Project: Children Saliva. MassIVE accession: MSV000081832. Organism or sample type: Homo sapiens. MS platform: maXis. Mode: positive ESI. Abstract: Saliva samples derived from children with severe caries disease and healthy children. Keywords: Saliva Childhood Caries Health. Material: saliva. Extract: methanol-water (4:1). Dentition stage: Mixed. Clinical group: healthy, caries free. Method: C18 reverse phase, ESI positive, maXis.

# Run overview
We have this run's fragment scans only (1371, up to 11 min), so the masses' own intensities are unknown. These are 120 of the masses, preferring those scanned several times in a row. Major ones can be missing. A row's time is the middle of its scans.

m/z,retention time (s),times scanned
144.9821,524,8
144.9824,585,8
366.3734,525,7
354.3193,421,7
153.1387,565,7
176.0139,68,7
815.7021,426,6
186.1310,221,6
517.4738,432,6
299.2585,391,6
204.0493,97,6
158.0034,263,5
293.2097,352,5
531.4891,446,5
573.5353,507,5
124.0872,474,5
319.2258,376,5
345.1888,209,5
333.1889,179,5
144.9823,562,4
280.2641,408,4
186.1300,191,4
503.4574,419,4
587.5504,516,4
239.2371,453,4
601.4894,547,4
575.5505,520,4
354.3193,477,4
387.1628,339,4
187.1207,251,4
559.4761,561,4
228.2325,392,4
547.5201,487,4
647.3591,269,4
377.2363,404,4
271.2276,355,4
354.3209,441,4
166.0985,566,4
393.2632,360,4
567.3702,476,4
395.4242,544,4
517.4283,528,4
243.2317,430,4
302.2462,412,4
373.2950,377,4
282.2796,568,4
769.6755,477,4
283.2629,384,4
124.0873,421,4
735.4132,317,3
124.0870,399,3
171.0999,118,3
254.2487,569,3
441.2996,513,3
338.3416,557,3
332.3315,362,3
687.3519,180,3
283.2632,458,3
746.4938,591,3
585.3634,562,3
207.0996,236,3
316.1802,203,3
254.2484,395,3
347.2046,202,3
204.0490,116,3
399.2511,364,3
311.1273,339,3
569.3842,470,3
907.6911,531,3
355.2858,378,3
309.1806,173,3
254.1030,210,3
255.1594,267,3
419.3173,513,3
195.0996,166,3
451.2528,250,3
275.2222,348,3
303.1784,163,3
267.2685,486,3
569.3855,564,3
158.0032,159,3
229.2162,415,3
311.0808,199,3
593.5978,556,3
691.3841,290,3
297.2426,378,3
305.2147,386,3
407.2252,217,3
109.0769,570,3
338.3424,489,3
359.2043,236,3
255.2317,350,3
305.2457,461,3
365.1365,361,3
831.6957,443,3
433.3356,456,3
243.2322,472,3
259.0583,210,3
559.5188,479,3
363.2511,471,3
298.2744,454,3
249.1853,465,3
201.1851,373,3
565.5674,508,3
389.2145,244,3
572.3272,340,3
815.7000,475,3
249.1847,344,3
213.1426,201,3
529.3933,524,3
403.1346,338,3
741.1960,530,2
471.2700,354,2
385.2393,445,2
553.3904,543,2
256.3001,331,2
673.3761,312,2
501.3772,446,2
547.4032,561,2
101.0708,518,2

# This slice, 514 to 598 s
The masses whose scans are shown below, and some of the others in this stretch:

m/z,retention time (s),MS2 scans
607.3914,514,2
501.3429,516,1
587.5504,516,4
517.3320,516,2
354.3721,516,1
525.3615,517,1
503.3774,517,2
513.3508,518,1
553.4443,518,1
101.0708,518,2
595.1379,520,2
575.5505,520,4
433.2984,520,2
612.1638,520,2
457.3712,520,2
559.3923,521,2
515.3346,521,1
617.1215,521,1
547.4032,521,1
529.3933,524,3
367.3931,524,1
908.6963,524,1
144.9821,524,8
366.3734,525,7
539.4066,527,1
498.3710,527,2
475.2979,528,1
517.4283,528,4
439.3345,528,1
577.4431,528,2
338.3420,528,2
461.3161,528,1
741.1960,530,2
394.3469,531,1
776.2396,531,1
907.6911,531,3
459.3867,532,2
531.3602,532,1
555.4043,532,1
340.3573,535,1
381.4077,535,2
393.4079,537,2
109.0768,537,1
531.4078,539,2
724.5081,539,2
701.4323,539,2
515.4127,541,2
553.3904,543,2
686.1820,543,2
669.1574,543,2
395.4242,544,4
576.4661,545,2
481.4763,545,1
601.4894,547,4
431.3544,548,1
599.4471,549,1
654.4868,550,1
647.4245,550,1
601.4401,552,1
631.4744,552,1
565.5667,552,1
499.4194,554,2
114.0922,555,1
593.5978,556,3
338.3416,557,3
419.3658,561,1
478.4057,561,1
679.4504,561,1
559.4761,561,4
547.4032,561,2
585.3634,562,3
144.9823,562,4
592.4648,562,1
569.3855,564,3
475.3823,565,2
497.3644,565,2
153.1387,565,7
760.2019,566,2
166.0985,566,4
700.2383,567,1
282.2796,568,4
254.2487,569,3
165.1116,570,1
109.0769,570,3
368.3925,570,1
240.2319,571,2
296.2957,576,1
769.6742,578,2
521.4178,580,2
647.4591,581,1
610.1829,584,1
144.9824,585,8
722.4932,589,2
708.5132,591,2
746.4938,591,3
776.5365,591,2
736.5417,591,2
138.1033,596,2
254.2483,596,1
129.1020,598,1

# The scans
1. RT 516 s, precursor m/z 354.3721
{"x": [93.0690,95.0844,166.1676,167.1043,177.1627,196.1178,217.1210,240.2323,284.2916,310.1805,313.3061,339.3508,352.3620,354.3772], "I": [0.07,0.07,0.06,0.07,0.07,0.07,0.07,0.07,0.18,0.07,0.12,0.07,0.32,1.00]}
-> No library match. No formula scored well.

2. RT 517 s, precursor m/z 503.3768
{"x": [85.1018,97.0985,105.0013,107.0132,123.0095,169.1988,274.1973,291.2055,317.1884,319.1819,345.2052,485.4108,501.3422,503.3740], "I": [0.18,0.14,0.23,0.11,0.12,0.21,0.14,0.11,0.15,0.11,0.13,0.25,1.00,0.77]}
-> Best ion formula, uncertain: C28H55O5S+. A better scan would help confirm this.

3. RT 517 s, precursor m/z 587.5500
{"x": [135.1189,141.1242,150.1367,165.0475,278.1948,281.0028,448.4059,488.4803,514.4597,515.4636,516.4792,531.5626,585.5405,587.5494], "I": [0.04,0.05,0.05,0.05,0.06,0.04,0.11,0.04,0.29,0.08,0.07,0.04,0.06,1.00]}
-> Ion formula C36H72N2NaO2+; adduct and structure open. Another ion of the same compound would help confirm this.

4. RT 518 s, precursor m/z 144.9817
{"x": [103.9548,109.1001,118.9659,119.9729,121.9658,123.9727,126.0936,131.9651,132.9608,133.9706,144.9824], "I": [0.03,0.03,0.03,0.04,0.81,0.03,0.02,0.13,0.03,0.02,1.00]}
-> Reads as iron adduct ion (FeC3H7NO2+). A better scan would help confirm this. Estimated probability 0.92.

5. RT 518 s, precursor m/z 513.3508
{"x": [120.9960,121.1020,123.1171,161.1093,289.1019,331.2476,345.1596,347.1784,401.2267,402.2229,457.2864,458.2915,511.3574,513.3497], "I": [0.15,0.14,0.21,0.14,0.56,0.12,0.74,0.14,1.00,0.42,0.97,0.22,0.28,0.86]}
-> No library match. No formula scored well. Precursor loses C4H8 to 457.2864. By mass alone: 123.1171 C9H15+, 121.1020 C9H13+.

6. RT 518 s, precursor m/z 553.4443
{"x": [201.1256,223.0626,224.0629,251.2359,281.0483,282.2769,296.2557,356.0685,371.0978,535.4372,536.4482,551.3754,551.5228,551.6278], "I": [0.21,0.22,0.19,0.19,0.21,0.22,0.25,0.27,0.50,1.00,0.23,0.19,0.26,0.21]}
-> Best ion formula, uncertain: C33H61O6+. A better scan would help confirm this. Some main peaks are unassigned, so the spectrum may be mixed.

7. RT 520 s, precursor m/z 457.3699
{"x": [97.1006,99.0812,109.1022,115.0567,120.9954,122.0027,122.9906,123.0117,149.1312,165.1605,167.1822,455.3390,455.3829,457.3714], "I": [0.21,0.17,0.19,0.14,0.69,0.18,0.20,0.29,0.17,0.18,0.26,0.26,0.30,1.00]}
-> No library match. No formula scored well. By mass alone: 109.1022 C8H13+, 99.0812 C6H11O+, 97.1006 C7H13+.

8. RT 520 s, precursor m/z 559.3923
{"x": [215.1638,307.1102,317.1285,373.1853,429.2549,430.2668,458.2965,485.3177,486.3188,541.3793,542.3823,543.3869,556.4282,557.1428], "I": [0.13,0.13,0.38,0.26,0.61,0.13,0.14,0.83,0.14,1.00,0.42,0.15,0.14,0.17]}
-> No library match. Candidate ion formulas, none certain: C36H51N2O3+, score 0.43. Precursor loses H2O to 541.3793.

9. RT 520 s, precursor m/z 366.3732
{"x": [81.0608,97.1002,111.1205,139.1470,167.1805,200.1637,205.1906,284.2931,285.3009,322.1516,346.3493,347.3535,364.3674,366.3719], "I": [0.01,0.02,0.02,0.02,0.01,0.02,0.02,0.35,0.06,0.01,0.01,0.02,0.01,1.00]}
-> Best ion formula, uncertain: C24H48NO+. Estimated probability 0.85.
Fragment ions: 97.1002: C7H13+; 139.1470: C10H19+; 284.2931: C18H38NO+ (loss of C6H10); 366.3719: C24H48NO+ precursor

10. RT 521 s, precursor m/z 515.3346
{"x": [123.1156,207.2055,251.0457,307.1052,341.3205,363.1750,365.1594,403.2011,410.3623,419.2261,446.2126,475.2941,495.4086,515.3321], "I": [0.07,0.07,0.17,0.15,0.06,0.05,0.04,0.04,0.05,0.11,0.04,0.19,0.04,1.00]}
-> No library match. No formula scored well.

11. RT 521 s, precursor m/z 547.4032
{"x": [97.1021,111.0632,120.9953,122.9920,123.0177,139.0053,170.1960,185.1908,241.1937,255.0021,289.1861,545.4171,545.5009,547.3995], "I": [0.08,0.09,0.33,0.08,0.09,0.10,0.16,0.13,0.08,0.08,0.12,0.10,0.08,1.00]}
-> Best ion formula, uncertain: C30H59O6S+.

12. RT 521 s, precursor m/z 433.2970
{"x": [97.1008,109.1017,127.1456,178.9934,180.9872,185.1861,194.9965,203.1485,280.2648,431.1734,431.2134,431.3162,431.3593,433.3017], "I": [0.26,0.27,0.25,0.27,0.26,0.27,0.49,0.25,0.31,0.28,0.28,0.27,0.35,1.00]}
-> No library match. No formula scored well. By mass alone: 109.1017 C8H13+, 97.1008 C7H13+.

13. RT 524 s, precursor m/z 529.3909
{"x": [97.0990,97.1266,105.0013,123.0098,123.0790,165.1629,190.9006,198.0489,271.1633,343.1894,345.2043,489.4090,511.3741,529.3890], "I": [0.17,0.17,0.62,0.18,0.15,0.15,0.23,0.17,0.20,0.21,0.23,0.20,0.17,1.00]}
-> Best ion formula, uncertain: C33H53O5+. Some main peaks are unassigned, so the spectrum may be mixed.

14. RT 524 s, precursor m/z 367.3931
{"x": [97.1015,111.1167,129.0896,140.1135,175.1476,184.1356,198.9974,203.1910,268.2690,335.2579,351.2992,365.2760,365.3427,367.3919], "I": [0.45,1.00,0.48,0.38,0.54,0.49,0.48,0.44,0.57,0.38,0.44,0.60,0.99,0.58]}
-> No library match. No formula scored well. By mass alone: 111.1167 C8H15+, 97.1015 C7H13+.

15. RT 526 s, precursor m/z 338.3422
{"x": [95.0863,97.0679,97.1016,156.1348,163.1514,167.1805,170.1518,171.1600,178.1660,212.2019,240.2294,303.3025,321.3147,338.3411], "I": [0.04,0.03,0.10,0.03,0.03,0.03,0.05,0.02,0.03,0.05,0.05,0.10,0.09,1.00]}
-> Likely the lipid FA 22:1 amide (C22H43NO, [M+H]+).

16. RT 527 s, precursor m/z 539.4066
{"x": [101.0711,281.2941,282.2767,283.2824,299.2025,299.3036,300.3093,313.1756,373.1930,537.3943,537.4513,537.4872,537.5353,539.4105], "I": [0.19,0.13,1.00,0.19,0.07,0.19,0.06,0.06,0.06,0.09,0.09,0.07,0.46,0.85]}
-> Best ion formula, uncertain: C33H56NaO4+. Another ion of the same compound would help confirm this. Some main peaks are unassigned, so the spectrum may be mixed.

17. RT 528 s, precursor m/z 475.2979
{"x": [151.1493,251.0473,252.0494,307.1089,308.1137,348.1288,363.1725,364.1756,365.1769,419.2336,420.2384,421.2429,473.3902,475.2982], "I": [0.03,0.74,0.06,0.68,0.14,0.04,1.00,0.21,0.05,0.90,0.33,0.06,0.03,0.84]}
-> Likely formula C28H43O4P ([M+H]+, ion C28H44O4P+). Estimated probability 0.88. Class: Organic phosphoric acids and derivatives.
Fragment ions: 307.1089: C16H20O4P+; 363.1725: C20H28O4P+; 419.2336: C24H36O4P+ (loss of C4H8); 475.2982: C28H44O4P+ precursor

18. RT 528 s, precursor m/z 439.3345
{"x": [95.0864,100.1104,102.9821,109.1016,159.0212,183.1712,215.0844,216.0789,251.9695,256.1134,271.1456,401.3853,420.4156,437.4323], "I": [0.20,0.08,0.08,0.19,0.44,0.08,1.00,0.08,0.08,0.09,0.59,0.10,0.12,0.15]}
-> Best ion formula, uncertain: C26H48O3P+. Estimated probability 0.78.
Possible structures for C26H47O3P [M+H]+ (probability): didecyl phenyl phosphite, CCCCCCCCCCOP(OCCCCCCCCCC)Oc1ccccc1 (0.05); (4-tert-butylphenyl) bis(2-ethylhexyl) phosphite, CCCCC(CC)COP(OCC(CC)CCCC)Oc1ccc(C(C)(C)C)cc1 (0.04); [dodecoxy(2,4,4-trimethylpentoxy)phosphoryl]benzene, CCCCCCCCCCCCOP(=O)(OCC(C)CC(C)(C)C)c1ccccc1 (0.03); not listed (0.88)
Fragment ions: 95.0864: C7H11+; 109.1016: C8H13+; 159.0212: C6H8O3P+; 271.1456: C14H24O3P+

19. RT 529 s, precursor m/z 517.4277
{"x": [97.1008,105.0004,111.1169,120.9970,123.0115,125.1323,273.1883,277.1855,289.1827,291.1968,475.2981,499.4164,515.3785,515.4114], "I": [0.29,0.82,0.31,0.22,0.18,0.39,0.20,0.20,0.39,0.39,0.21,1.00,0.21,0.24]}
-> Best ion formula, uncertain: C33H57O4+. A better scan would help confirm this.

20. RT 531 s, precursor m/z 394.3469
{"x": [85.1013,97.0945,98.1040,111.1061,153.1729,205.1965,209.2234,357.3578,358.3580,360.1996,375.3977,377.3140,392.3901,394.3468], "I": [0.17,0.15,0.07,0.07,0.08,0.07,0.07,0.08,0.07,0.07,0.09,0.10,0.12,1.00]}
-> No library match. No formula scored well. By mass alone: 85.1013 C6H13+.

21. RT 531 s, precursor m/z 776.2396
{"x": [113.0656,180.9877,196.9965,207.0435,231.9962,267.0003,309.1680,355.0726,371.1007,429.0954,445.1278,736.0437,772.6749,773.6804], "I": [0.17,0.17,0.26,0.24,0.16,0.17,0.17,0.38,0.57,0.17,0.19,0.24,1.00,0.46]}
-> Likely siloxane background ion. A better scan would help confirm this. Estimated probability 0.90.

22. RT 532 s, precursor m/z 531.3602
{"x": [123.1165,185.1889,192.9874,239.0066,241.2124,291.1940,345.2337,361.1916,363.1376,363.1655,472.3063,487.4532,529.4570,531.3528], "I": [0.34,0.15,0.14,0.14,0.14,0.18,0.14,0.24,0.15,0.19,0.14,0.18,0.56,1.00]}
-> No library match. No formula scored well. By mass alone: 123.1165 C9H15+.

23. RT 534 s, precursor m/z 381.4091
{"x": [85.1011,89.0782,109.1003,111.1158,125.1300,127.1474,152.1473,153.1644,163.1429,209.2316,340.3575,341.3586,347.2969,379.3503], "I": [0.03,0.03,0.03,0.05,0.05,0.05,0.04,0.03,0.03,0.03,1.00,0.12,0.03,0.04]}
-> Best ion formula, uncertain: C26H53O+. A better scan would help confirm this. Some main peaks are unassigned, so the spectrum may be mixed.

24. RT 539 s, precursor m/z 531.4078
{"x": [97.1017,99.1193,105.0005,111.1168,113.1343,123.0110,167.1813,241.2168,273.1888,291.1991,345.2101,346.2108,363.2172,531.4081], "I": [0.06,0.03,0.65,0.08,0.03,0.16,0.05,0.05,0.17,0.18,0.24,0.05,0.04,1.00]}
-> Level 2: C30H58O5S | [M+H]+ | C(O)(CCCCC)CCCCCCOC(=O)CCSCCC(=O)OCCCCCCCCCCCC Branching and double-bond position are not determined by this spectrum. Compound class: Organic acids and derivatives / Carboxylic acids and derivatives.
Fragment ions: 97.1017: C7H13+; 105.0005: C3H5O2S+; 111.1168: C8H15+; 123.0110: C3H7O3S+; 241.2168: C15H29O2+; 273.1888: C15H29O2S+; 291.1991: C15H31O3S+; 345.2101: C18H33O4S+; 363.2172: C18H35O5S+; 531.4081: C30H59O5S+ precursor

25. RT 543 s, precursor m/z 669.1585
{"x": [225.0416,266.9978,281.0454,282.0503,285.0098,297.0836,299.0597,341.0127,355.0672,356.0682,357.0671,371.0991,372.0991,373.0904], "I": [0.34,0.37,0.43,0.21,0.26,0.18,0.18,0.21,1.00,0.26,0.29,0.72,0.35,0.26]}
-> Likely siloxane background ion. Estimated probability 0.95.

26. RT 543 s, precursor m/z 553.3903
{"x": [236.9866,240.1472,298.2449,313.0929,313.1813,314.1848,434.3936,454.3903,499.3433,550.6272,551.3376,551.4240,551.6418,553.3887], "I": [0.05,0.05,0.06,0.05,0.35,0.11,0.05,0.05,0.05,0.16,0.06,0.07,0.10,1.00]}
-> Elutes with scan 24, and the two masses fit one molecule, C30H58O5S, as [M+H]+ there and [M+Na]+ here. Without that clue: Best ion formula, uncertain: C33H54NaO5+. A better scan would help confirm this.

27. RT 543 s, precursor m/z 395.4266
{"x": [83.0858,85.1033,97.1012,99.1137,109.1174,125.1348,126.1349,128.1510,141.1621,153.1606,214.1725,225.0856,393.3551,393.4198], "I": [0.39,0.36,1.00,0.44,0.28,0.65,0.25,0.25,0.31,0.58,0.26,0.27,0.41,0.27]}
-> Best ion formula, uncertain: C27H55O+. A better scan would help confirm this. Some main peaks are unassigned, so the spectrum may be mixed.

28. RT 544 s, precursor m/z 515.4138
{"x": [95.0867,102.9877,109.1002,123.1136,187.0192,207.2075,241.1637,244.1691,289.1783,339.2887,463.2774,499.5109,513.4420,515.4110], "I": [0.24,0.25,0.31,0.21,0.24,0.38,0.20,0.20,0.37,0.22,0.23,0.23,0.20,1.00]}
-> Best ion formula, uncertain: C30H59O4S+.

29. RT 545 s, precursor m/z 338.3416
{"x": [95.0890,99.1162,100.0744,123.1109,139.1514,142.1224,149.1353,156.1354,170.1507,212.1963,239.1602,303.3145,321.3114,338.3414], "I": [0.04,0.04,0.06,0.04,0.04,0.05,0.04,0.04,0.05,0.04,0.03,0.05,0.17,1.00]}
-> Best ion formula, uncertain: C22H44NO+.

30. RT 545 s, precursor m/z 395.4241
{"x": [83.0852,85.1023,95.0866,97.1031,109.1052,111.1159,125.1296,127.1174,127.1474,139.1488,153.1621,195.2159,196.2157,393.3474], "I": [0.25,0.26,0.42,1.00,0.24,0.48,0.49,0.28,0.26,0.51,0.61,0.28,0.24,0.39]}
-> Best ion formula, uncertain: C27H55O+. A better scan would help confirm this. Some main peaks are unassigned, so the spectrum may be mixed.

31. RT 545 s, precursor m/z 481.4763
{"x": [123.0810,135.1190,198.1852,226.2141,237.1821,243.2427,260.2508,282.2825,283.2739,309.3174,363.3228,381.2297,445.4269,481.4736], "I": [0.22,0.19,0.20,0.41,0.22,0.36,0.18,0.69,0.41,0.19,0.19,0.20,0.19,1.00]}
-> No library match. No formula scored well. By mass alone: 123.0810 C8H11O+.

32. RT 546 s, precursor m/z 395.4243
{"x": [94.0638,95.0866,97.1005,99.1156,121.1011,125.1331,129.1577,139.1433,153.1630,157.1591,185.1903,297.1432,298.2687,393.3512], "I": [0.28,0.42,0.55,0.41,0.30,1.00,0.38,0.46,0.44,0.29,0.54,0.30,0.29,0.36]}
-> Best ion formula, uncertain: C27H55O+. A better scan would help confirm this. Some main peaks are unassigned, so the spectrum may be mixed.

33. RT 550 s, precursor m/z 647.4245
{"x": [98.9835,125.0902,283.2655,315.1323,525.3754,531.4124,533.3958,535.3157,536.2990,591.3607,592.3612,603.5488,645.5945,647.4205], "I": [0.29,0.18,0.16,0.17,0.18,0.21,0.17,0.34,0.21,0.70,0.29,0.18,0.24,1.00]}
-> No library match. No formula scored well. Precursor loses C4H8 to 591.3607.

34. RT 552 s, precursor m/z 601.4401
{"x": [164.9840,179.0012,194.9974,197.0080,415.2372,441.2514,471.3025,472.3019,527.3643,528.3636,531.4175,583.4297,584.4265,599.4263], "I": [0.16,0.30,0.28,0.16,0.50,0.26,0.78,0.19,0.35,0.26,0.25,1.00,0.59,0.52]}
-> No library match. No formula scored well. Precursor loses H2O to 583.4297.

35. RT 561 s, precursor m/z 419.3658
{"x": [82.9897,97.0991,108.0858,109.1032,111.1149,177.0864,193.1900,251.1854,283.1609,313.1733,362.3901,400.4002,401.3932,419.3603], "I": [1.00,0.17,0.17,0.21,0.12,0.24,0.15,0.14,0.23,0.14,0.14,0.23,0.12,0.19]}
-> Best ion formula, uncertain: C24H52O3P+. A better scan would help confirm this. Some main peaks are unassigned, so the spectrum may be mixed.

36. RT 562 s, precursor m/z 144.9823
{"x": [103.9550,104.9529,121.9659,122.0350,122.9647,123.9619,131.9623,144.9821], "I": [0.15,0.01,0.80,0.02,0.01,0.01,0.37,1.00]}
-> Likely inorganic or metal-containing ion. Estimated probability 0.80.

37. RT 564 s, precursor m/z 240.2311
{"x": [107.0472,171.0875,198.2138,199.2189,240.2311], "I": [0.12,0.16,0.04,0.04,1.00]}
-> Best ion formula, uncertain: C15H30NO+. A better scan would help confirm this.

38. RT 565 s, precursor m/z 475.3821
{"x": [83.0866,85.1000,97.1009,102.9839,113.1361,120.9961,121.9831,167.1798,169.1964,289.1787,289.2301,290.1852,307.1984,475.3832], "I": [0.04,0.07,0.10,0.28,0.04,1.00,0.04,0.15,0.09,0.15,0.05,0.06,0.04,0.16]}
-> Likely formula C27H54O4S ([M+H]+, ion C27H55O4S+). A better scan would help confirm this. Estimated probability 0.73.
Fragment ions: 83.0866: C6H11+; 85.1000: C6H13+; 97.1009: C7H13+; 102.9839: C3H3O2S+; 120.9961: C3H5O3S+; 167.1798: C12H23+; 475.3832: C27H55O4S+ precursor

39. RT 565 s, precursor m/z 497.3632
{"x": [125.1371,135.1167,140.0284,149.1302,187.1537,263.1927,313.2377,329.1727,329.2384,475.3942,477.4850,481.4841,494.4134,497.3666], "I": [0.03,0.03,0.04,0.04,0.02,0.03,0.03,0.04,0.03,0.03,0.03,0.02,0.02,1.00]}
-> Comes out with scan 38, and the two masses fit one molecule, C27H54O4S, as [M+H]+ there and [M+Na]+ here. So this ion is probably C27H54NaO4S+.

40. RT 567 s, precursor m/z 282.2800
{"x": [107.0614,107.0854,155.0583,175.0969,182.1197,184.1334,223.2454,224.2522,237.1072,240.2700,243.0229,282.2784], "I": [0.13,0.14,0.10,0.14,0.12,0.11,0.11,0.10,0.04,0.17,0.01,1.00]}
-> Best ion formula, uncertain: C18H36NO+.

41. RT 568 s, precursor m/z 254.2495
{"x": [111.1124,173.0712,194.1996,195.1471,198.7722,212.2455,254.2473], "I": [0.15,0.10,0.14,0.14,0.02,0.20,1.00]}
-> Best ion formula, uncertain: C16H32NO+. A better scan would help confirm this.

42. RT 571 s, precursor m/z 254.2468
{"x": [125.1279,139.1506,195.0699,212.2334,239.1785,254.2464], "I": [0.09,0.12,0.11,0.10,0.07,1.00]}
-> Best ion formula, uncertain: C16H32NO+. A better scan would help confirm this.

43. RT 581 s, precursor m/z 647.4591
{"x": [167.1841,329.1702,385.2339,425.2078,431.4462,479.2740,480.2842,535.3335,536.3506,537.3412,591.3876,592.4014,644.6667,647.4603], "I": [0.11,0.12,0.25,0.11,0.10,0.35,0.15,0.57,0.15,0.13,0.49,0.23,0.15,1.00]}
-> Best ion formula, uncertain: C42H64O3P+. A better scan would help confirm this.

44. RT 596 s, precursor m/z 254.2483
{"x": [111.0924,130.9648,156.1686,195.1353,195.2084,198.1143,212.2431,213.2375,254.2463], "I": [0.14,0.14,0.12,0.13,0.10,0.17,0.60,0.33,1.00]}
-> Best ion formula, uncertain: C16H32NO+. A better scan would help confirm this.

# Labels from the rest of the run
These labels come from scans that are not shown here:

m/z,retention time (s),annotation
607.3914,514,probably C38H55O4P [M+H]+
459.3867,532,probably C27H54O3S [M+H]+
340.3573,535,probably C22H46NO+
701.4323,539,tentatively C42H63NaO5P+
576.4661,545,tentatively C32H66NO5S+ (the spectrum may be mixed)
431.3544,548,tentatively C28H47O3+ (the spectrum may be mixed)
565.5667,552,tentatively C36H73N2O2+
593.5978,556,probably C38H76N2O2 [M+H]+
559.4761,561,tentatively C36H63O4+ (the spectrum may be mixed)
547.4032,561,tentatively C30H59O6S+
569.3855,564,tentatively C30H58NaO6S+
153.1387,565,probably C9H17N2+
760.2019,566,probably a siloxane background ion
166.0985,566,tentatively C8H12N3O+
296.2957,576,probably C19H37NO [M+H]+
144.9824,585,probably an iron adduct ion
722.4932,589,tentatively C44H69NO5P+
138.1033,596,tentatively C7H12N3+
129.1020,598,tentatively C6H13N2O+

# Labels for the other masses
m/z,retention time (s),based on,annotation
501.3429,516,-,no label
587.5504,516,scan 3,probably C36H72N2NaO2+
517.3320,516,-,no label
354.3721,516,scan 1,no label
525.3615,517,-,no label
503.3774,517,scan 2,tentatively C28H55O5S+
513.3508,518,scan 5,no label
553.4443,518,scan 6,tentatively C33H61O6+ (the spectrum may be mixed)
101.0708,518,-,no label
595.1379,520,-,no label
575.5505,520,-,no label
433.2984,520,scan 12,no label
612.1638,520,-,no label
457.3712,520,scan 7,no label
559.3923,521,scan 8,no label
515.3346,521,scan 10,no label
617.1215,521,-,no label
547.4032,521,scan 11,tentatively C30H59O6S+
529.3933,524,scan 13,tentatively C33H53O5+ (the spectrum may be mixed)
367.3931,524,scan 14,no label
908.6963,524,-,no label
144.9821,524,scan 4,probably an iron adduct ion
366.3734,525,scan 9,tentatively C24H48NO+
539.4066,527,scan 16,tentatively C33H56NaO4+ (the spectrum may be mixed)
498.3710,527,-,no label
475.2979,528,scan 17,probably C28H43O4P [M+H]+
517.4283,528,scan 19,tentatively C33H57O4+
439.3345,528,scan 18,tentatively C26H48O3P+
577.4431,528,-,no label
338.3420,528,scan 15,"likely FA 22:1 amide, C22H43NO [M+H]+, usually a lab contaminant"
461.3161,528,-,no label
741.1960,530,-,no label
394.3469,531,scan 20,no label
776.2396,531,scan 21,probably a siloxane background ion
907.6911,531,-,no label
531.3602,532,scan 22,no label
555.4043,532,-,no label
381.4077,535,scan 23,tentatively C26H53O+ (the spectrum may be mixed)
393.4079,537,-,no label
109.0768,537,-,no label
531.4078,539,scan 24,"putatively CCCCCCCCCCCCOC(=O)CCSCCC(=O)OCCCCCCC(O)CCCCC or an isomer, C30H58O5S [M+H]+, usually a lab contaminant"
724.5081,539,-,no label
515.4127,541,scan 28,tentatively C30H59O4S+
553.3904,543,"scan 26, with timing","tentatively C33H54NaO5+, though it may just be [M+Na]+ of the molecule that gives 531.4078 (putatively CCCCCCCCCCCCOC(=O)CCSCCC(=O)OCCCCCCC(O)CCCCC or an isomer), usually a lab contaminant"
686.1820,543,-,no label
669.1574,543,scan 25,probably a siloxane background ion
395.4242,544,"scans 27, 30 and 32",tentatively C27H55O+ (the spectrum may be mixed)
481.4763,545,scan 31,no label
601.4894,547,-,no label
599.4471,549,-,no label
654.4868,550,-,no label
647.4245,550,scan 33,no label
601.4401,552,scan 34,no label
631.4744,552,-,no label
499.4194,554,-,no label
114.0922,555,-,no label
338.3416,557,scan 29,tentatively C22H44NO+
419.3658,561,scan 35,tentatively C24H52O3P+ (the spectrum may be mixed)
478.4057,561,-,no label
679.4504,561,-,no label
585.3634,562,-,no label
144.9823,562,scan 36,probably an inorganic or metal-containing ion
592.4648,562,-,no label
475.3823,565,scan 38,probably C27H54O4S [M+H]+
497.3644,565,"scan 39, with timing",probably [M+Na]+ of the molecule that gives 475.3823 (C27H54O4S)
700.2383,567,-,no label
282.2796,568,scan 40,tentatively C18H36NO+
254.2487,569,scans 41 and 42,tentatively C16H32NO+
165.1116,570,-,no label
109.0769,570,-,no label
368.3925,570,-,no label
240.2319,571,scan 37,tentatively C15H30NO+
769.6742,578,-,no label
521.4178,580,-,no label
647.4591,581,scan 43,tentatively C42H64O3P+
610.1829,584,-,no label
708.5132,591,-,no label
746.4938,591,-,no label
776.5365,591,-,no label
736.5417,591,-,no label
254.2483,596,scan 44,tentatively C16H32NO+

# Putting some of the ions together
- At 565 s, 2 masses probably come from one molecule, C27H54O4S: 475.3823 [M+H]+ and 497.3644 [M+Na]+.